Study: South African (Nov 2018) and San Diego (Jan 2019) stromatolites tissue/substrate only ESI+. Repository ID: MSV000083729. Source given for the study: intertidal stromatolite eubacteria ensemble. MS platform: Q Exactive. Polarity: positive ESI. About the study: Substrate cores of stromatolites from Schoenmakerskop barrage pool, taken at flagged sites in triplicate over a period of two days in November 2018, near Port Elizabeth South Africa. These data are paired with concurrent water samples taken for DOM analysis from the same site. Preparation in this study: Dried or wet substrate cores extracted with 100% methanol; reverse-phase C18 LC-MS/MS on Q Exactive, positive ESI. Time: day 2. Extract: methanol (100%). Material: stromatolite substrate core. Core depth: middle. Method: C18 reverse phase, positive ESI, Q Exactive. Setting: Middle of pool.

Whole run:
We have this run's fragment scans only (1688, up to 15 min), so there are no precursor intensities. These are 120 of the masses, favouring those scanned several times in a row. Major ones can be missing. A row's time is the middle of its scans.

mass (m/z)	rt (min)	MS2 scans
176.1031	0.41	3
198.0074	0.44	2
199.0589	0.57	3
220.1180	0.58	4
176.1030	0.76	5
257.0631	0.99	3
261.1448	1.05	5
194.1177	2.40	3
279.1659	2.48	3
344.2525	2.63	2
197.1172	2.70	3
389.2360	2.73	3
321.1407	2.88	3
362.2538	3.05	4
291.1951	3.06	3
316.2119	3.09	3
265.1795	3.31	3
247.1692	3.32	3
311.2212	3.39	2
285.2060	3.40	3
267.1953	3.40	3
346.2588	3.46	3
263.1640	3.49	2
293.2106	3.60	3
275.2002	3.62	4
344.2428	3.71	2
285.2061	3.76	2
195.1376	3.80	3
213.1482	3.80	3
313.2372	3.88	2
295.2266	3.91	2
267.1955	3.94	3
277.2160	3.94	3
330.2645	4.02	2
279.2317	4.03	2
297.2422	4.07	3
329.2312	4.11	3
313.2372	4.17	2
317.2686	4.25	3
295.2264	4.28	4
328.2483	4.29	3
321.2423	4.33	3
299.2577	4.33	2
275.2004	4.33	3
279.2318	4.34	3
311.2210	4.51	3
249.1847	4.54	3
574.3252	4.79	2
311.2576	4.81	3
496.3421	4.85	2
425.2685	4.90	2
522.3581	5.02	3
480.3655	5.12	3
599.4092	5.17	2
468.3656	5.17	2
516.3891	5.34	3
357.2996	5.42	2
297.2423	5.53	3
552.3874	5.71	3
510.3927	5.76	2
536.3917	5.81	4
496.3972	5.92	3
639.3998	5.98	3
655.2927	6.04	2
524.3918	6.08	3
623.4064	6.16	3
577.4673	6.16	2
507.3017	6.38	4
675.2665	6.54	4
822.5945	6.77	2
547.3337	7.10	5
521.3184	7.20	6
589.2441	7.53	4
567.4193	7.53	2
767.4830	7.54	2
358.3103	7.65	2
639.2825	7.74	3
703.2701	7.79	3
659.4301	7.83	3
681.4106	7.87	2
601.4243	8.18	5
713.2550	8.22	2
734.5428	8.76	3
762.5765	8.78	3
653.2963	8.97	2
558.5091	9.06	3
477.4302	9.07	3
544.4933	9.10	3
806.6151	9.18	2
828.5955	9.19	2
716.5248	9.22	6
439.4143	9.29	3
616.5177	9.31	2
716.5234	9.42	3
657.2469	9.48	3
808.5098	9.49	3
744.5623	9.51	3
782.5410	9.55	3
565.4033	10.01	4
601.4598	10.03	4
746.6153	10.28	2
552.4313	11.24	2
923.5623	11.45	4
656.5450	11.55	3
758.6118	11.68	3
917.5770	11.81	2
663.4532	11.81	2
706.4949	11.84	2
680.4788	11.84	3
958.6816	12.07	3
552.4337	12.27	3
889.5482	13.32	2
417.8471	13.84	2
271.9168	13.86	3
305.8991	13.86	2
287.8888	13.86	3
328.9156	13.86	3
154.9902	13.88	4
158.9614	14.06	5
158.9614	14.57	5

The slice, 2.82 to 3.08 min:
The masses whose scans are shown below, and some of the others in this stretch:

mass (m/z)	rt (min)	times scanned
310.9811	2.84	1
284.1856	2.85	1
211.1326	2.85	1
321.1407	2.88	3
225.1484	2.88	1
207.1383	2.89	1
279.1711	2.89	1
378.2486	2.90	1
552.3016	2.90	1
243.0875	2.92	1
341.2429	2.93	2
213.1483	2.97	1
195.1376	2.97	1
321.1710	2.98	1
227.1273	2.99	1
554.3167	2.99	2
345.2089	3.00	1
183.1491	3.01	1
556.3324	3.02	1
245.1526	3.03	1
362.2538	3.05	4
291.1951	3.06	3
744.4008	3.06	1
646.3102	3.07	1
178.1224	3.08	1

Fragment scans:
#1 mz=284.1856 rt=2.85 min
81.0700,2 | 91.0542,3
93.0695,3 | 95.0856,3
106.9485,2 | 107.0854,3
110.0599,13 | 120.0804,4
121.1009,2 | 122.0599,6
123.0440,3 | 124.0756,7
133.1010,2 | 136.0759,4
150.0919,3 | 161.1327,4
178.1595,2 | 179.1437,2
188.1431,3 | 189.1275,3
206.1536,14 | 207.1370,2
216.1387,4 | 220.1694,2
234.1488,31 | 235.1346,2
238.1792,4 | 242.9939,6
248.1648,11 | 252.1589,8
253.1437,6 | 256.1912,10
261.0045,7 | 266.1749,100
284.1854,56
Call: Ion formula C15H26NO4+; adduct and structure open. Estimated probability 0.99.
Fragment ions: 284.1854 = C15H26NO4+ (precursor); 266.1749 = C15H24NO3+ (loss of H2O); 256.1912 = C14H26NO3+ (loss of CO); 253.1437 = C14H21O4+ (loss of CH5N); 252.1589 = C14H22NO3+ (loss of CH4O); 248.1648 = C15H22NO2+ (loss of 2 H2O); 238.1792 = C14H24NO2+ (loss of CH2O2); 234.1488 = C14H20NO2+; 216.1387 = C14H18NO+; 206.1536 = C13H20NO+ (loss of C2H6O3); 124.0756 = C7H10NO+; 122.0599 = C7H8NO+; 110.0599 = C6H8NO+

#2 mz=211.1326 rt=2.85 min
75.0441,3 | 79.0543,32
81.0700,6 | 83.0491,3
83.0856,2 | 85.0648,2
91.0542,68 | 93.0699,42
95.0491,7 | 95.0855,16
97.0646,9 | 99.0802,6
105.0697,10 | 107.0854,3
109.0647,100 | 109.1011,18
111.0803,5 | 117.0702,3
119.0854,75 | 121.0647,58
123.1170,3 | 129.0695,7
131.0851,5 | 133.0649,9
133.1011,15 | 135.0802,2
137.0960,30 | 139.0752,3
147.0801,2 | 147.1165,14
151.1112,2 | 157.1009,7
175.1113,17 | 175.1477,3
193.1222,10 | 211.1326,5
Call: C12H19O3+; most likely C12H18O3 as [M+H]+. No structure assigned. Estimated probability 0.71.
Fragment ions: 211.1326 = C12H19O3+ (precursor); 193.1222 = C12H17O2+ (loss of H2O); 175.1113 = C12H15O+ (loss of 2 H2O); 157.1009 = C12H13+ (loss of 3 H2O); 147.1165 = C11H15+ (loss of CH2O2 + H2O); 137.0960 = C9H13O+ (loss of C3H6O2); 133.1011 = C10H13+ (loss of C2H6O3); 133.0649 = C9H9O+; 131.0851 = C10H11+; 129.0695 = C10H9+; 121.0647 = C8H9O+ (loss of C4H10O2); 119.0854 = C9H11+ (loss of C3H8O3); 111.0803 = C7H11O+; 109.1011 = C8H13+; 109.0647 = C7H9O+; 105.0697 = C8H9+; 99.0802 = C6H11O+; 97.0646 = C6H9O+; 95.0855 = C7H11+; 95.0491 = C6H7O+; 93.0699 = C7H9+; 91.0542 = C7H7+; 81.0700 = C6H9+; 79.0543 = C6H7+

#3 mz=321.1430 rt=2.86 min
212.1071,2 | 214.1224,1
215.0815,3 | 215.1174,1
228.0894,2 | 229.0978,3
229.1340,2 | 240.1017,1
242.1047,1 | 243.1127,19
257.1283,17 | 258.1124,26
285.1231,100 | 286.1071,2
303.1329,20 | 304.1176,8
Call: C16H21N2O5+; most likely C16H20N2O5 as [M+H]+. No structure assigned. Estimated probability 0.90.
Fragment ions: 304.1176 = C16H18NO5+ (loss of NH3); 303.1329 = C16H19N2O4+ (loss of H2O); 285.1231 = C16H17N2O3+ (loss of 2 H2O); 258.1124 = C15H16NO3+ (loss of CH5NO2); 257.1283 = C15H17N2O2+ (loss of CH2O2 + H2O); 243.1127 = C14H15N2O2+ (loss of C2H6O3)

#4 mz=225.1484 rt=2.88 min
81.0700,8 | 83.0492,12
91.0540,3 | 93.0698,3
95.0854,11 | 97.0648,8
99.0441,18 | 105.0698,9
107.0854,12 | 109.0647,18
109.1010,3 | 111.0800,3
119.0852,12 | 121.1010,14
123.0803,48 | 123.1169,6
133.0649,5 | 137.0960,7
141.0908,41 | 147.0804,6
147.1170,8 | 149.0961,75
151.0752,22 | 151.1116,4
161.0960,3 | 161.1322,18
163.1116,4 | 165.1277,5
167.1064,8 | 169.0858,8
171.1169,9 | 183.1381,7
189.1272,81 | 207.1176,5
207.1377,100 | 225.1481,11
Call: C13H21O3+; most likely C13H20O3 as [M+H]+. No structure assigned. Estimated probability 0.93.
Fragment ions: 225.1481 = C13H21O3+ (precursor); 207.1377 = C13H19O2+ (loss of H2O); 189.1272 = C13H17O+ (loss of 2 H2O); 183.1381 = C11H19O2+ (loss of C2H2O); 171.1169 = C13H15+ (loss of 3 H2O); 169.0858 = C9H13O3+ (loss of C4H8); 167.1064 = C10H15O2+ (loss of C3H6O); 165.1277 = C11H17O+ (loss of C2H4O2); 161.1322 = C12H17+ (loss of CH2O2 + H2O); 151.0752 = C9H11O2+ (loss of C4H10O); 149.0961 = C10H13O+ (loss of C3H8O2); 147.1170 = C11H15+ (loss of C2H6O3); 147.0804 = C10H11O+; 141.0908 = C8H13O2+ (loss of C5H8O); 137.0960 = C9H13O+ (loss of C4H8O2); 123.1169 = C9H15+; 123.0803 = C8H11O+; 119.0852 = C9H11+; 109.0647 = C7H9O+; 107.0854 = C8H11+; 105.0698 = C8H9+; 99.0441 = C5H7O2+; 97.0648 = C6H9O+; 95.0854 = C7H11+; 83.0492 = C5H7O+; 81.0700 = C6H9+

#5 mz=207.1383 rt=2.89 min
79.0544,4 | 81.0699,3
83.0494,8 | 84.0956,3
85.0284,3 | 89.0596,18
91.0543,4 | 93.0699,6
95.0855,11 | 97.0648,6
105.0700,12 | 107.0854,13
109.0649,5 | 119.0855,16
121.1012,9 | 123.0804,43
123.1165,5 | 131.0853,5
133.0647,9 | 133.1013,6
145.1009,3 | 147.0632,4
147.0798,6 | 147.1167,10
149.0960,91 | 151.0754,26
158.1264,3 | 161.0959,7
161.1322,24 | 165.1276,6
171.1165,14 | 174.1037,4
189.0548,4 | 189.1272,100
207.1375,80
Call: Elutes with scan 4, and together they fit one molecule, C13H20O3, as [M+H]+ there and [M+H-H2O]+ here. The ion is then C13H19O2+.
Fragment ions: 207.1375 = C13H19O2+ (precursor); 189.1272 = C13H17O+ (loss of H2O); 171.1165 = C13H15+ (loss of 2 H2O); 165.1276 = C11H17O+ (loss of C2H2O); 161.1322 = C12H17+ (loss of CH2O2); 161.0959 = C11H13O+ (loss of C2H6O); 151.0754 = C9H11O2+ (loss of C4H8); 149.0960 = C10H13O+ (loss of C3H6O); 147.1167 = C11H15+ (loss of C2H4O2); 147.0798 = C10H11O+ (loss of C3H8O); 133.1013 = C10H13+ (loss of C3H6O2); 133.0647 = C9H9O+ (loss of C4H10O); 131.0853 = C10H11+ (loss of C3H8O2); 123.1165 = C9H15+ (loss of C4H4O2); 123.0804 = C8H11O+ (loss of C5H8O); 119.0855 = C9H11+ (loss of C4H8O2); 109.0649 = C7H9O+ (loss of C6H10O); 107.0854 = C8H11+; 105.0700 = C8H9+; 97.0648 = C6H9O+; 95.0855 = C7H11+; 93.0699 = C7H9+; 91.0543 = C7H7+; 83.0494 = C5H7O+

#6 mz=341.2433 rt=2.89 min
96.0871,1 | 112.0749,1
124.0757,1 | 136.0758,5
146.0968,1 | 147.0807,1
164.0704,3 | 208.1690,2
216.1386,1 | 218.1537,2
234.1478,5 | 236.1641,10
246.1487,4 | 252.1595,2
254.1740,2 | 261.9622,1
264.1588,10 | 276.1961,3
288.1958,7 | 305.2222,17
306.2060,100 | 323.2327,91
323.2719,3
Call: Ion formula C18H33N2O4+; adduct and structure open. Estimated probability 1.00.
Fragment ions: 323.2327 = C18H31N2O3+ (loss of H2O); 306.2060 = C18H28NO3+ (loss of H2O + NH3); 305.2222 = C18H29N2O2+ (loss of 2 H2O); 288.1958 = C18H26NO2+ (loss of 2 H2O + NH3); 264.1588 = C15H22NO3+; 246.1487 = C15H20NO2+; 236.1641 = C14H22NO2+; 136.0758 = C8H10NO+

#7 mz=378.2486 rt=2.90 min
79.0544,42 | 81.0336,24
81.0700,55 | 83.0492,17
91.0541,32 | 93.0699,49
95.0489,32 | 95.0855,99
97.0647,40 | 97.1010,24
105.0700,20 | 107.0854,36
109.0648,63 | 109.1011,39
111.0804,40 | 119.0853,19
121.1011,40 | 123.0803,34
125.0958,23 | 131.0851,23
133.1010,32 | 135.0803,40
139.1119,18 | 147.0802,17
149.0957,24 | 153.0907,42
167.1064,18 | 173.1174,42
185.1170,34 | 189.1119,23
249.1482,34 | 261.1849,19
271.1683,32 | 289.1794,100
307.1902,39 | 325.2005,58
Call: C18H36NO7+; most likely C18H32O7 as [M+NH4]+. No structure assigned. Estimated probability 0.98.
Fragment ions: 325.2005 = C18H29O5+ (loss of 2 H2O + NH3); 307.1902 = C18H27O4+; 289.1794 = C18H25O3+; 261.1849 = C17H25O2+; 249.1482 = C15H21O3+; 189.1119 = C9H17O4+; 185.1170 = C10H17O3+; 173.1174 = C9H17O3+; 167.1064 = C10H15O2+; 153.0907 = C9H13O2+; 149.0957 = C10H13O+; 147.0802 = C10H11O+; 139.1119 = C9H15O+; 135.0803 = C9H11O+; 133.1010 = C10H13+; 131.0851 = C10H11+; 125.0958 = C8H13O+; 123.0803 = C8H11O+; 119.0853 = C9H11+; 111.0804 = C7H11O+; 109.1011 = C8H13+; 109.0648 = C7H9O+; 107.0854 = C8H11+; 105.0700 = C8H9+; 97.1010 = C7H13+; 97.0647 = C6H9O+; 95.0855 = C7H11+; 95.0489 = C6H7O+; 93.0699 = C7H9+; 91.0541 = C7H7+; 83.0492 = C5H7O+; 81.0700 = C6H9+; 81.0336 = C5H5O+; 79.0544 = C6H7+

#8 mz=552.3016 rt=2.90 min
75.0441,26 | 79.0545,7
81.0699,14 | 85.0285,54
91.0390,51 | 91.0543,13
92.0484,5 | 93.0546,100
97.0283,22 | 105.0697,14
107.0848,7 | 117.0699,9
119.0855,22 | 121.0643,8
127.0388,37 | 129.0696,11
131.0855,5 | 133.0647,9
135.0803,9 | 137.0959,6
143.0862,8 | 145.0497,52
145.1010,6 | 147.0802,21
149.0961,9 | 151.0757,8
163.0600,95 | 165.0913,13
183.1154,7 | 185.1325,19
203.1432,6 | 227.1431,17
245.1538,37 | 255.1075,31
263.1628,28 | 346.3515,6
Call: C25H46NO12+; most likely C25H42O12 as [M+NH4]+. No structure assigned. Estimated probability 0.99.
Fragment ions: 255.1075 = C9H19O8+; 245.1538 = C16H21O2+; 227.1431 = C16H19O+; 203.1432 = C14H19O+; 185.1325 = C14H17+; 165.0913 = C10H13O2+; 163.0600 = C6H11O5+; 151.0757 = C9H11O2+; 149.0961 = C10H13O+; 147.0802 = C10H11O+; 145.1010 = C11H13+; 145.0497 = C6H9O4+; 143.0862 = C11H11+; 137.0959 = C9H13O+; 135.0803 = C9H11O+; 133.0647 = C9H9O+; 131.0855 = C10H11+; 129.0696 = C10H9+; 127.0388 = C6H7O3+; 121.0643 = C8H9O+; 119.0855 = C9H11+; 117.0699 = C9H9+; 107.0848 = C8H11+; 105.0697 = C8H9+; 97.0283 = C5H5O2+; 93.0546 = C3H9O3+; 91.0543 = C7H7+; 91.0390 = C3H7O3+; 85.0285 = C4H5O2+; 81.0699 = C6H9+; 79.0545 = C6H7+; 75.0441 = C3H7O2+

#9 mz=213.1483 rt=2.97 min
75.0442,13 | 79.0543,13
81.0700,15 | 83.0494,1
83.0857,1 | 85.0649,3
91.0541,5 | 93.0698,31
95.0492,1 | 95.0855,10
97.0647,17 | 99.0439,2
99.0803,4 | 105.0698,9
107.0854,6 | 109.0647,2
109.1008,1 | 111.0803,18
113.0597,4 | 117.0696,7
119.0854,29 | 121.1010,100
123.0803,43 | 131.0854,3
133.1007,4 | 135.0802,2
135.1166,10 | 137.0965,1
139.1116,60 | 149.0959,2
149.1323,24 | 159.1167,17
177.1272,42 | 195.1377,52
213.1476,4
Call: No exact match. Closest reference: Sebacic acid, O=C(O)CCCCCCCCC(=O)O ([M+H-H2O]+ 185.1172), shifted by +28.0313 (+C2H4). That gives C12H21O3+. The scaffold is a hypothesis.
Fragment ions: 213.1476 = C12H21O3+ (precursor); 195.1377 = C12H19O2+ (loss of H2O); 177.1272 = C12H17O+ (loss of 2 H2O); 159.1167 = C12H15+ (loss of 3 H2O); 149.1323 = C11H17+ (loss of CH2O2 + H2O); 149.0959 = C10H13O+; 139.1116 = C9H15O+ (loss of C3H6O2); 135.1166 = C10H15+ (loss of C2H6O3); 131.0854 = C10H11+; 119.0854 = C9H11+; 111.0803 = C7H11O+; 109.1008 = C8H13+; 107.0854 = C8H11+; 99.0803 = C6H11O+; 97.0647 = C6H9O+; 95.0855 = C7H11+; 93.0698 = C7H9+; 85.0649 = C5H9O+; 83.0494 = C5H7O+; 81.0700 = C6H9+; 79.0543 = C6H7+

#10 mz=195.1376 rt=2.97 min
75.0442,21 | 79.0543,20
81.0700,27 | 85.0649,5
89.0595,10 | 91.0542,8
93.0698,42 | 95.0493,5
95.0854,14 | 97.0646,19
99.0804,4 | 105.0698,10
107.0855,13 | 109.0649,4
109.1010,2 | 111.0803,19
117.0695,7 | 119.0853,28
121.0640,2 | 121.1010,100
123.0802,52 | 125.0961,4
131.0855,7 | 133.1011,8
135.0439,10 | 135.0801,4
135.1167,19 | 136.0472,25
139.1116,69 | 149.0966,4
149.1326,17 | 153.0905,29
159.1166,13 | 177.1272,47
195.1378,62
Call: Ion formula C12H19O2+; adduct and structure open. Estimated probability 1.00.
Fragment ions: 195.1378 = C12H19O2+ (precursor); 177.1272 = C12H17O+ (loss of H2O); 159.1166 = C12H15+ (loss of 2 H2O); 153.0905 = C9H13O2+ (loss of C3H6); 149.1326 = C11H17+ (loss of CH2O2); 139.1116 = C9H15O+ (loss of C3H4O); 135.1167 = C10H15+ (loss of C2H4O2); 135.0801 = C9H11O+ (loss of C3H8O); 133.1011 = C10H13+ (loss of C2H6O2); 131.0855 = C10H11+; 123.0802 = C8H11O+ (loss of C4H8O); 119.0853 = C9H11+ (loss of C3H8O2); 117.0695 = C9H9+; 111.0803 = C7H11O+ (loss of C5H8O); 107.0855 = C8H11+ (loss of C4H8O2); 105.0698 = C8H9+ (loss of C4H10O2); 97.0646 = C6H9O+ (loss of C6H10O); 95.0854 = C7H11+; 95.0493 = C6H7O+; 93.0698 = C7H9+; 91.0542 = C7H7+; 85.0649 = C5H9O+; 81.0700 = C6H9+; 79.0543 = C6H7+; 75.0442 = C3H7O2+

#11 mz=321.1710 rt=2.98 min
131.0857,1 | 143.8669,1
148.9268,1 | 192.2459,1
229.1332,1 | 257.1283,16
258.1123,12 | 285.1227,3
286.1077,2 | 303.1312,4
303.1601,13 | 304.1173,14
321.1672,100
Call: Mass differences fit H2O to 303.1601. Low-mass fragments fit 131.0857 C10H11+. No confident formula. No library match.

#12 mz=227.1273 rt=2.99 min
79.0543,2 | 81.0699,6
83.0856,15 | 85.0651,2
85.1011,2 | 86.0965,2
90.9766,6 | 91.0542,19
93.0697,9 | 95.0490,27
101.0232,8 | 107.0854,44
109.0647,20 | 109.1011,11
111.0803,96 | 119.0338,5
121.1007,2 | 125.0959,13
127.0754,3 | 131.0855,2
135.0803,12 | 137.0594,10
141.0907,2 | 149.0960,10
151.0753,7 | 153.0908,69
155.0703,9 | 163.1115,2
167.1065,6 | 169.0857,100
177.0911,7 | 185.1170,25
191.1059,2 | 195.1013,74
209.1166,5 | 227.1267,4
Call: C12H19O4+; most likely C12H18O4 as [M+H]+. No structure assigned. Estimated probability 0.96. Likely class: Keto acids and derivatives.
Fragment ions: 227.1267 = C12H19O4+ (precursor); 209.1166 = C12H17O3+ (loss of H2O); 195.1013 = C11H15O3+ (loss of CH4O); 185.1170 = C10H17O3+ (loss of C2H2O); 177.0911 = C11H13O2+; 169.0857 = C9H13O3+ (loss of C3H6O); 167.1065 = C10H15O2+ (loss of C2H4O2); 155.0703 = C8H11O3+ (loss of C4H8O); 153.0908 = C9H13O2+ (loss of C3H6O2); 151.0753 = C9H11O2+ (loss of C3H8O2); 149.0960 = C10H13O+ (loss of C2H6O3); 137.0594 = C8H9O2+ (loss of C4H10O2); 135.0803 = C9H11O+ (loss of C3H8O3); 125.0959 = C8H13O+; 119.0338 = C4H7O4+; 111.0803 = C7H11O+; 109.1011 = C8H13+; 109.0647 = C7H9O+; 107.0854 = C8H11+; 101.0232 = C4H5O3+; 95.0490 = C6H7O+; 93.0697 = C7H9+; 91.0542 = C7H7+; 83.0856 = C6H11+; 81.0699 = C6H9+

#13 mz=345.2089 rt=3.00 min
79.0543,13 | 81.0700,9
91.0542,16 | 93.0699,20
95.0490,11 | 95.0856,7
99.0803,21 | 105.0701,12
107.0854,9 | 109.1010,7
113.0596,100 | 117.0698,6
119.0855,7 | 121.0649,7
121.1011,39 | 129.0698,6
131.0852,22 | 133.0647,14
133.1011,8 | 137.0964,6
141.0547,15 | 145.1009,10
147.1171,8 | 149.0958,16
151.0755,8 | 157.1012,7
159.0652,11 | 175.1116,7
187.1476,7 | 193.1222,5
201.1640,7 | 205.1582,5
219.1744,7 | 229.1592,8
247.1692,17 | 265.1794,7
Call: Tentative formulas, best first: C18H33O4S+ 0.51. The first would be C18H32O4S as [M+H]+. If C18H33O4S+: fragments: 265.1794 C16H25O3+, 247.1692 C16H23O2+, 229.1592 C16H21O+, 219.1744 C15H23O+, 205.1582 C14H21O+, 201.1640 C15H21+, 193.1222 C12H17O2+, 187.1476 C14H19+, 175.1116 C12H15O+, 159.0652 C7H11O4+, 157.1012 C12H13+, 151.0755 C9H11O2+, 149.0958 C10H13O+, 147.1171 C11H15+, 145.1009 C11H13+, 141.0547 C7H9O3+, 137.0964 C9H13O+, 133.1011 C10H13+, 133.0647 C9H9O+, 131.0852 C10H11+, 129.0698 C10H9+, 121.0649 C8H9O+, 119.0855 C9H11+, 117.0698 C9H9+, 113.0596 C6H9O2+, 109.1010 C8H13+, 107.0854 C8H11+, 105.0701 C8H9+, 99.0803 C6H11O+, 95.0856 C7H11+, 95.0490 C6H7O+, 93.0699 C7H9+, 91.0542 C7H7+, 81.0700 C6H9+, 79.0543 C6H7+. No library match.

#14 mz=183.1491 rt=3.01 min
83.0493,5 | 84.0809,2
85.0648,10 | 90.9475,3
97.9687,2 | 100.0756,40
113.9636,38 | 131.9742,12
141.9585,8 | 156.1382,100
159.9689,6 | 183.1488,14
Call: C10H19N2O+; most likely C10H18N2O as [M+H]+. No structure assigned. Estimated probability 0.95.
Fragment ions: 183.1488 = C10H19N2O+ (precursor); 156.1382 = C9H18NO+ (loss of HCN); 100.0756 = C5H10NO+ (loss of C5H9N); 85.0648 = C5H9O+ (loss of C5H10N2); 83.0493 = C5H7O+

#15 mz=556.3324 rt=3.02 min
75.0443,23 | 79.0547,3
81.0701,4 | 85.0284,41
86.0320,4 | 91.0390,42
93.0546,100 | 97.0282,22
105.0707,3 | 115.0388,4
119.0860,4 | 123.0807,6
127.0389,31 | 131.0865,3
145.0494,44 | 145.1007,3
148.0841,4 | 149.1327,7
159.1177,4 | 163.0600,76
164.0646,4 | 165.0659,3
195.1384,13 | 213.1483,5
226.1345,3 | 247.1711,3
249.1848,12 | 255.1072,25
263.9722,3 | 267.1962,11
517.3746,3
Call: C25H50NO12+; most likely C25H46O12 as [M+NH4]+. No structure assigned. Estimated probability 0.98.
Fragment ions: 267.1962 = C16H27O3+; 255.1072 = C9H19O8+; 249.1848 = C16H25O2+; 213.1483 = C12H21O3+; 195.1384 = C12H19O2+; 163.0600 = C6H11O5+; 149.1327 = C11H17+; 145.0494 = C6H9O4+; 127.0389 = C6H7O3+; 123.0807 = C8H11O+; 119.0860 = C9H11+; 97.0282 = C5H5O2+; 93.0546 = C3H9O3+; 91.0390 = C3H7O3+; 85.0284 = C4H5O2+; 75.0443 = C3H7O2+

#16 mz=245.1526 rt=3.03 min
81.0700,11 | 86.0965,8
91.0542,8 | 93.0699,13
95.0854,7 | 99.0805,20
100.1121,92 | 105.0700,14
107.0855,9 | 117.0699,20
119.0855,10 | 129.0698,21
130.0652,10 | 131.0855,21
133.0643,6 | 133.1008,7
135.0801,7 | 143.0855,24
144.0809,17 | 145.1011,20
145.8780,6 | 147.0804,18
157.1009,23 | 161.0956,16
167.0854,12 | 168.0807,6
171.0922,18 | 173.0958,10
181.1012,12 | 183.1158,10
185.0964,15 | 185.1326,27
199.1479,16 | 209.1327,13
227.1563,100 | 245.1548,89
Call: Best ion formula, uncertain: C16H21O2+. This scan alone may not settle the call. Estimated probability 0.87.
Fragment ions: 245.1548 = C16H21O2+ (precursor); 209.1327 = C16H17+ (loss of 2 H2O); 199.1479 = C15H19+ (loss of CH2O2); 185.1326 = C14H17+ (loss of C2H4O2); 185.0964 = C13H13O+ (loss of C3H8O); 183.1158 = C14H15+ (loss of C2H6O2); 181.1012 = C14H13+; 173.0958 = C12H13O+ (loss of C4H8O); 167.0854 = C13H11+; 161.0956 = C11H13O+ (loss of C5H8O); 157.1009 = C12H13+ (loss of C4H8O2); 147.0804 = C10H11O+ (loss of C6H10O); 145.1011 = C11H13+; 143.0855 = C11H11+; 135.0801 = C9H11O+; 133.1008 = C10H13+; 133.0643 = C9H9O+; 131.0855 = C10H11+; 129.0698 = C10H9+; 119.0855 = C9H11+; 117.0699 = C9H9+; 107.0855 = C8H11+; 105.0700 = C8H9+; 99.0805 = C6H11O+; 95.0854 = C7H11+; 93.0699 = C7H9+; 91.0542 = C7H7+; 81.0700 = C6H9+

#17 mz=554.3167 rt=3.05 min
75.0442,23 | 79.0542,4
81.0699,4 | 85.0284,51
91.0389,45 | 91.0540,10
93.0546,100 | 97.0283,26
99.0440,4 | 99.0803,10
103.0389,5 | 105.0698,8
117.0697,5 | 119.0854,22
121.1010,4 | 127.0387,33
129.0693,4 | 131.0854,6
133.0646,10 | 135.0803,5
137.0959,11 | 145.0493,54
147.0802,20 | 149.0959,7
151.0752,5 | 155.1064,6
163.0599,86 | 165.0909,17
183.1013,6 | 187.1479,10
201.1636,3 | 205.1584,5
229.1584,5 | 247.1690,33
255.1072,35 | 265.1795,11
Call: C25H48NO12+; most likely C25H44O12 as [M+NH4]+. No structure assigned. Estimated probability 0.94.
Fragment ions: 265.1795 = C16H25O3+; 255.1072 = C9H19O8+; 247.1690 = C16H23O2+; 229.1584 = C16H21O+; 205.1584 = C14H21O+; 187.1479 = C14H19+; 183.1013 = C10H15O3+; 165.0909 = C10H13O2+; 163.0599 = C6H11O5+; 155.1064 = C9H15O2+; 151.0752 = C9H11O2+; 149.0959 = C10H13O+; 147.0802 = C10H11O+; 145.0493 = C6H9O4+; 137.0959 = C9H13O+; 135.0803 = C9H11O+; 133.0646 = C9H9O+; 131.0854 = C10H11+; 129.0693 = C10H9+; 127.0387 = C6H7O3+; 119.0854 = C9H11+; 117.0697 = C9H9+; 105.0698 = C8H9+; 103.0389 = C4H7O3+; 99.0803 = C6H11O+; 97.0283 = C5H5O2+; 93.0546 = C3H9O3+; 91.0540 = C7H7+; 91.0389 = C3H7O3+; 85.0284 = C4H5O2+; 75.0442 = C3H7O2+

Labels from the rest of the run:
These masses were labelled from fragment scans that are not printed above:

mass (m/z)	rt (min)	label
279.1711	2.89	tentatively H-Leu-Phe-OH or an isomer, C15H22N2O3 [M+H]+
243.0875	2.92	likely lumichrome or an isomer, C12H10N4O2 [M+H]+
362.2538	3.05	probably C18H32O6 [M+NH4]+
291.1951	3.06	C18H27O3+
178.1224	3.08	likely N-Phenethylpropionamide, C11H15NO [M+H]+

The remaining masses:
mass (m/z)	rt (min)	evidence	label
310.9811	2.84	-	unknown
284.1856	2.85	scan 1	C15H26NO4+
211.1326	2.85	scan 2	probably C12H18O3 [M+H]+
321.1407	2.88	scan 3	probably C16H20N2O5 [M+H]+
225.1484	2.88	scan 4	probably C13H20O3 [M+H]+
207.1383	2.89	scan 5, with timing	probably [M+H-H2O]+ of the molecule that gives 225.1484 (C13H20O3)
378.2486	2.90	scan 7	probably C18H32O7 [M+NH4]+
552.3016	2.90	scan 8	probably C25H42O12 [M+NH4]+
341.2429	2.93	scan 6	C18H33N2O4+
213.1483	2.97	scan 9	C12H21O3+
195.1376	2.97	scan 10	C12H19O2+
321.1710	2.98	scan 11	unknown
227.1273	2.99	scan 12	probably C12H18O4 [M+H]+
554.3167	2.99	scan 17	probably C25H44O12 [M+NH4]+
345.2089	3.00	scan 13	unknown
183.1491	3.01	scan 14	probably C10H18N2O [M+H]+
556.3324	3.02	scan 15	probably C25H46O12 [M+NH4]+
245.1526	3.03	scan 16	tentatively C16H21O2+
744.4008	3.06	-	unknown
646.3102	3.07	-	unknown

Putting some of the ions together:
- At 2.88 min, 2 masses probably come from one molecule, C13H20O3: 225.1484 [M+H]+ and 207.1383 [M+H-H2O]+.